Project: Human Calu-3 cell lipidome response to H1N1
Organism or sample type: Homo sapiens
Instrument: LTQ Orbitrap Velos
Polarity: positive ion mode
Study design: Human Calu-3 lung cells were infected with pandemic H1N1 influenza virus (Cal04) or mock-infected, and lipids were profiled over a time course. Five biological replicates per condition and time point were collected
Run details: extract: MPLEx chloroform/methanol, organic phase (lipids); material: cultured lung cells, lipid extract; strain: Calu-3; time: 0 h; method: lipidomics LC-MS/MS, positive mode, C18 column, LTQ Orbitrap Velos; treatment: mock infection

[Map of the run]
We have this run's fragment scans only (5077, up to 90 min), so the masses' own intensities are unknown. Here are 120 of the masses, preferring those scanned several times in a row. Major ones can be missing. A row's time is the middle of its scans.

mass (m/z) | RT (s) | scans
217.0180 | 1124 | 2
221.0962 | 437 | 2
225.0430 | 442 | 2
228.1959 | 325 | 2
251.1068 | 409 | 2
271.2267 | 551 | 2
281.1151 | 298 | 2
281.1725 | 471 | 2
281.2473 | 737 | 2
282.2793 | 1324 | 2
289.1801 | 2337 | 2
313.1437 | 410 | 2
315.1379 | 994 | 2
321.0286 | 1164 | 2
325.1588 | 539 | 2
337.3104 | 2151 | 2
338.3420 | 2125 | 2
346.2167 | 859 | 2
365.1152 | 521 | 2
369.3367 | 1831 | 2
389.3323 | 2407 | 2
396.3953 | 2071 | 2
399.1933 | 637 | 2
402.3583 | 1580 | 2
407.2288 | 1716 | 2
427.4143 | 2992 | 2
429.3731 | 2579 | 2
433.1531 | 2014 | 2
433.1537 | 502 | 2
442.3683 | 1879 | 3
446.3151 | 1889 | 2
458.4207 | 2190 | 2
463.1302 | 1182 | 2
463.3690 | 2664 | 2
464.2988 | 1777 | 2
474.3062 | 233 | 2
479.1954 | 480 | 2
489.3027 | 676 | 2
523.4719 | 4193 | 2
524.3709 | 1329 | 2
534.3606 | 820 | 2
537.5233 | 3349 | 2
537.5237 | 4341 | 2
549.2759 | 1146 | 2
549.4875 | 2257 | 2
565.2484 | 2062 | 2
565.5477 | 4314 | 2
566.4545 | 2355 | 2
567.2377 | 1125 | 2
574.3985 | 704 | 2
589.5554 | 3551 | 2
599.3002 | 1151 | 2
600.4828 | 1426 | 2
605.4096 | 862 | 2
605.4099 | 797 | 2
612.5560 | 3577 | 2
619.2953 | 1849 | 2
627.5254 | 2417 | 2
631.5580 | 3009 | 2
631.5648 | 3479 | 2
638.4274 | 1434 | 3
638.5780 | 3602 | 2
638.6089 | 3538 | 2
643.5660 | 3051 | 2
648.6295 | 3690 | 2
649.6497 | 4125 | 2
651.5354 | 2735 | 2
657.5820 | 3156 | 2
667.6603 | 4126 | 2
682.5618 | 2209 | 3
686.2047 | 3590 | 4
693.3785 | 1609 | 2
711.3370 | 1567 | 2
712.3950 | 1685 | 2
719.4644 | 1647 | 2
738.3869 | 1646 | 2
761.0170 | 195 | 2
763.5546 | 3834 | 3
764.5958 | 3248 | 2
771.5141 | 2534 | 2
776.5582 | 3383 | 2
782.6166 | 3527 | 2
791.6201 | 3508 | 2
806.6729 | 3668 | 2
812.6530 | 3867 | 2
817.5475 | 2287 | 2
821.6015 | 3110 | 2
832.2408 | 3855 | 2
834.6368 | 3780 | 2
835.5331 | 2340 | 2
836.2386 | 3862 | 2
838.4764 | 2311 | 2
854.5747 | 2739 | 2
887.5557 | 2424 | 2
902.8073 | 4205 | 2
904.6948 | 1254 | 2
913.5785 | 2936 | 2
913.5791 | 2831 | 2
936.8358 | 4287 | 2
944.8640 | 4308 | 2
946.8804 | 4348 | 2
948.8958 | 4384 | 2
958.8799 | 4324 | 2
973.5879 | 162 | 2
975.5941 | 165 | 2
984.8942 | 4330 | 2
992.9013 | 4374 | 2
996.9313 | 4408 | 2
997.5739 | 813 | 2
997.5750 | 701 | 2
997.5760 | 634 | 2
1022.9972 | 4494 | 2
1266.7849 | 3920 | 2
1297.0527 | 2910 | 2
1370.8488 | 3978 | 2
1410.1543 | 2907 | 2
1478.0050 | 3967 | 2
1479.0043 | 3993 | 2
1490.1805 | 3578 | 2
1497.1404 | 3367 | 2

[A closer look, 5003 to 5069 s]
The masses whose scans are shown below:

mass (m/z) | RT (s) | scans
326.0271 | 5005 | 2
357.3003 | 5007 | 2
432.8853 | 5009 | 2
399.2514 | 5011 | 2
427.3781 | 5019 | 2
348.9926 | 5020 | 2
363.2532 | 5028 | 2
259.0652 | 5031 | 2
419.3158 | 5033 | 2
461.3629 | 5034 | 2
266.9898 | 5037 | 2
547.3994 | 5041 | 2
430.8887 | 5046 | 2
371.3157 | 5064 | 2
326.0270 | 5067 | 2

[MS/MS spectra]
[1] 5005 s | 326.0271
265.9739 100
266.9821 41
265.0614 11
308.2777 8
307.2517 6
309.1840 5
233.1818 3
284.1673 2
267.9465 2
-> Reads as inorganic or metal-containing ion. This scan alone may not settle the call.

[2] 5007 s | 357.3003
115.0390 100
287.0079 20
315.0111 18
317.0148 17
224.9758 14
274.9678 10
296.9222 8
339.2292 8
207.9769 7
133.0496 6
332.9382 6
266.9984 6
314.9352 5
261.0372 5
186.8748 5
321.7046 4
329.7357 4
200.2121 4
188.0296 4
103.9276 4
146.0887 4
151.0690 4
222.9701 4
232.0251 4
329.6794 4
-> Fragment formulas: 133.0496 C5H9O4+, 115.0390 C5H7O3+. Ion C21H41O4+, likely [M+H]+ of C21H40O4; structure open. Likely class: Fatty Acyls.
Possible structures for C21H40O4 [M+H]+ (probability): 5-hexadecoxy-5-oxopentanoic acid, CCCCCCCCCCCCCCCCOC(=O)CCCC(=O)O 0.13; bis(2-ethylhexyl) pentanedioate, CCCCC(CC)COC(=O)CCCC(=O)OCC(CC)CCCC 0.07; other 0.80

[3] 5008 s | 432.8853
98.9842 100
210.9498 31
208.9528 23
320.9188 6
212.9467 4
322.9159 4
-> Reads as inorganic or metal-containing ion.

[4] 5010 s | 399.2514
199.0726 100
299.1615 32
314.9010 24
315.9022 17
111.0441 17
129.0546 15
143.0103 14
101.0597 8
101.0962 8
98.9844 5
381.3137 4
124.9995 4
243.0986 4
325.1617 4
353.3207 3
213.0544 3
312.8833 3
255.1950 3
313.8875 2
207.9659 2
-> Fragment formulas: 299.1615 C12H28O6P+, 199.0726 C6H16O5P+, 143.0103 C2H8O5P+, 129.0546 C6H9O3+, 111.0441 C6H7O2+, 101.0597 C5H9O2+. Likely Tri(butoxyethyl)phosphate, CCCCOCCOP(=O)(OCCOCCCC)OCCOCCCC or a close isomer (C18H39O7P, [M+H]+). Likely class: Organic phosphoric acids and derivatives.
Possible structures for C18H39O7P [M+H]+ (probability): Tri(butoxyethyl)phosphate, CCCCOCCOP(=O)(OCCOCCCC)OCCOCCCC 0.44; other 0.56

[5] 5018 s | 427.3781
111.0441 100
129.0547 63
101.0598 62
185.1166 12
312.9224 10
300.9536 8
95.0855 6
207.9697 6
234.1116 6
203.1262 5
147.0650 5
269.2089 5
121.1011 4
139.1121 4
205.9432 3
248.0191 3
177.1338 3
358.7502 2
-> Fragments: 129.0547 C6H9O3+, 111.0441 C6H7O2+. Ion C26H51O4+, likely [M+H]+ of C26H50O4; structure open. Likely class: Fatty Acyls.
Possible structures for C26H50O4 [M+H]+ (probability): bis(8-methylnonyl) hexanedioate, CC(C)CCCCCCCOC(=O)CCCCC(=O)OCCCCCCCC(C)C 0.21; didecyl hexanedioate, CCCCCCCCCCOC(=O)CCCCC(=O)OCCCCCCCCCC 0.08; bis(5-methyl-2-propan-2-ylhexyl) hexanedioate, CC(C)CCC(COC(=O)CCCCC(=O)OCC(CCC(C)C)C(C)C)C(C)C 0.03; other 0.68

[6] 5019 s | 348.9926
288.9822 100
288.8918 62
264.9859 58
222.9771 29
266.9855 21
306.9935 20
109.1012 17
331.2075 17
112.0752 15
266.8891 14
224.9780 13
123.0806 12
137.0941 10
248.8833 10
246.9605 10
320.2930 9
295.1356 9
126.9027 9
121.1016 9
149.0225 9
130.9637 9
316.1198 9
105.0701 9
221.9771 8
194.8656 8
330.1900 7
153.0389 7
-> Reads as inorganic or metal-containing ion.

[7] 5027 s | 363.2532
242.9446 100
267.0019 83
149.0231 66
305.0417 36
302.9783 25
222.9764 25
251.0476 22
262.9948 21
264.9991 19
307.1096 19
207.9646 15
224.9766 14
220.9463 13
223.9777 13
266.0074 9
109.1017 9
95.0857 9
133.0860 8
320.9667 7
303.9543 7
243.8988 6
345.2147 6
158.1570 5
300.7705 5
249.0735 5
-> Fragments: 149.0231 C8H5O3+, 109.1017 C8H13+, 95.0857 C7H11+. Tentative composition C22H35O4+. Much of the strong signal is not assigned to this ion.

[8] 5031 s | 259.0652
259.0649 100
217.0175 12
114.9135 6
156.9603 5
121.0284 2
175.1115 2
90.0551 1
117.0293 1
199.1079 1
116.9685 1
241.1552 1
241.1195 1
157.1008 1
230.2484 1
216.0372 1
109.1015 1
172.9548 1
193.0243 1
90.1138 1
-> Neutral losses: C3H6 to 217.0175.

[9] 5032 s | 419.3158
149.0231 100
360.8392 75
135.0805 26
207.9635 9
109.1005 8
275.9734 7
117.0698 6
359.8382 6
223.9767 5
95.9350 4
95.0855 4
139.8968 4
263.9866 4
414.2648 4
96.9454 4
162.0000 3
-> Ion C26H43O4+, likely [M+H]+ of C26H42O4; structure open.

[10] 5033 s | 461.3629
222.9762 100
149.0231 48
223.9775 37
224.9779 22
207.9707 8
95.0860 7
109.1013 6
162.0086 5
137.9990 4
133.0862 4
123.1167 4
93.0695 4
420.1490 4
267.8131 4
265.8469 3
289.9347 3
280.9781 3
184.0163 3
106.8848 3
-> Tentative composition C29H49O4+. This scan alone may not settle the call. Much of the strong signal is not assigned to this ion.

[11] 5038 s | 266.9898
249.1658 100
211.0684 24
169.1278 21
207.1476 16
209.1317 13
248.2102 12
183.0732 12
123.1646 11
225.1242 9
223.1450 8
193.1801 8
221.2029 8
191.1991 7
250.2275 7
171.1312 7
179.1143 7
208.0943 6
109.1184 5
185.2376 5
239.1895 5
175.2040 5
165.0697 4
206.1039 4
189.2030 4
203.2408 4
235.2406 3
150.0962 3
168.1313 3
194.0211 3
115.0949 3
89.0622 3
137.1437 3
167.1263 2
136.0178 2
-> Reads as inorganic or metal-containing ion. This scan alone may not settle the call.

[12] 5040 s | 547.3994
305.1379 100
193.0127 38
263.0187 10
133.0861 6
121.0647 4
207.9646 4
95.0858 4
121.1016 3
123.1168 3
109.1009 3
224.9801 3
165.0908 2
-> Ion C33H55O6+, likely [M+H]+ of C33H54O6; structure open. Likely class: Benzene and substituted derivatives.
Possible structures for C33H54O6 [M+H]+ (probability): Tris(2-ethylhexyl)trimellitate, CCCCC(CC)COC(=O)c1ccc(C(=O)OCC(CC)CCCC)c(C(=O)OCC(CC)CCCC)c1 0.25; trioctyl benzene-1,2,4-tricarboxylate, CCCCCCCCOC(=O)c1ccc(C(=O)OCCCCCCCC)c(C(=O)OCCCCCCCC)c1 0.19; tris(6-methylheptyl) benzene-1,2,4-tricarboxylate, CC(C)CCCCCOC(=O)c1ccc(C(=O)OCCCCCC(C)C)c(C(=O)OCCCCCC(C)C)c1 0.05; other 0.51

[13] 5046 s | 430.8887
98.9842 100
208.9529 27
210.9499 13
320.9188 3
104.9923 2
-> Reads as inorganic or metal-containing ion.

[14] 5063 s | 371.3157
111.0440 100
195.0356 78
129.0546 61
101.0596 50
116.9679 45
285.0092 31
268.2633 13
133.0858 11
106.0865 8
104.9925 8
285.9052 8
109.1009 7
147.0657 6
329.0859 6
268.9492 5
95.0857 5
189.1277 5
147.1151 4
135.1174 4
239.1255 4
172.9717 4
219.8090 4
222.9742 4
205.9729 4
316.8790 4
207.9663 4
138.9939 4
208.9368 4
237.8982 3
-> Fragment formulas: 147.0657 C6H11O4+, 129.0546 C6H9O3+, 111.0440 C6H7O2+, 109.1009 C8H13+, 101.0596 C5H9O2+, 95.0857 C7H11+. [M+H]+ of C22H42O4; a weak lead is Di(2-ethylhexyl) adipate, CCCCC(CC)COC(=O)CCCCC(=O)OCC(CC)CCCC or something close to it. Likely class: Fatty Acyls.
Possible structures for C22H42O4 [M+H]+ (probability): Di(2-ethylhexyl) adipate, CCCCC(CC)COC(=O)CCCCC(=O)OCC(CC)CCCC 0.38; Dioctyl adipate, CCCCCCCCOC(=O)CCCCC(=O)OCCCCCCCC 0.05; other 0.57

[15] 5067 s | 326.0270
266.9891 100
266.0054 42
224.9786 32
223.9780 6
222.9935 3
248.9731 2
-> Neutral losses: C2H4O2 to 266.0054. Formula candidates: C12H12N3O4S2+, score 0.14.

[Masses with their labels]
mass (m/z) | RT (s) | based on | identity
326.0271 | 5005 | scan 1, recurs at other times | probably an inorganic or metal-containing ion (perhaps background, or a peak's tail)
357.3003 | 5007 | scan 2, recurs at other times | probably C21H40O4 [M+H]+ (perhaps background, or a peak's tail)
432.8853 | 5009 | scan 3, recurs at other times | probably an inorganic or metal-containing ion (perhaps background, or a peak's tail)
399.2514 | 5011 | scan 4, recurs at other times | likely Tri(butoxyethyl)phosphate or an isomer, C18H39O7P [M+H]+, usually a lab contaminant (perhaps background, or a peak's tail)
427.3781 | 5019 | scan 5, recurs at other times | probably C26H50O4 [M+H]+ (perhaps background, or a peak's tail)
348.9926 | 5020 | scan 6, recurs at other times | probably an inorganic or metal-containing ion (perhaps background, or a peak's tail)
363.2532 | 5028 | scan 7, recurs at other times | tentatively C22H35O4+ (the spectrum may be mixed) (perhaps background, or a peak's tail)
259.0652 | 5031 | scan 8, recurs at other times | unknown (perhaps background, or a peak's tail)
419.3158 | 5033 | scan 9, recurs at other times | probably C26H42O4 [M+H]+ (perhaps background, or a peak's tail)
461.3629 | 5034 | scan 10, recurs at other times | tentatively C29H49O4+ (the spectrum may be mixed) (perhaps background, or a peak's tail)
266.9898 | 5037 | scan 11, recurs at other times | probably an inorganic or metal-containing ion (perhaps background, or a peak's tail)
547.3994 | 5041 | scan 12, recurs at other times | probably C33H54O6 [M+H]+ (perhaps background, or a peak's tail)
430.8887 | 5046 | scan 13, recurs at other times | probably an inorganic or metal-containing ion (perhaps background, or a peak's tail)
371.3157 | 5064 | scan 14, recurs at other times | tentatively Di(2-ethylhexyl) adipate or an isomer, C22H42O4 [M+H]+, usually a lab contaminant (perhaps background, or a peak's tail)
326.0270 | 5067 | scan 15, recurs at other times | unknown (perhaps background, or a peak's tail)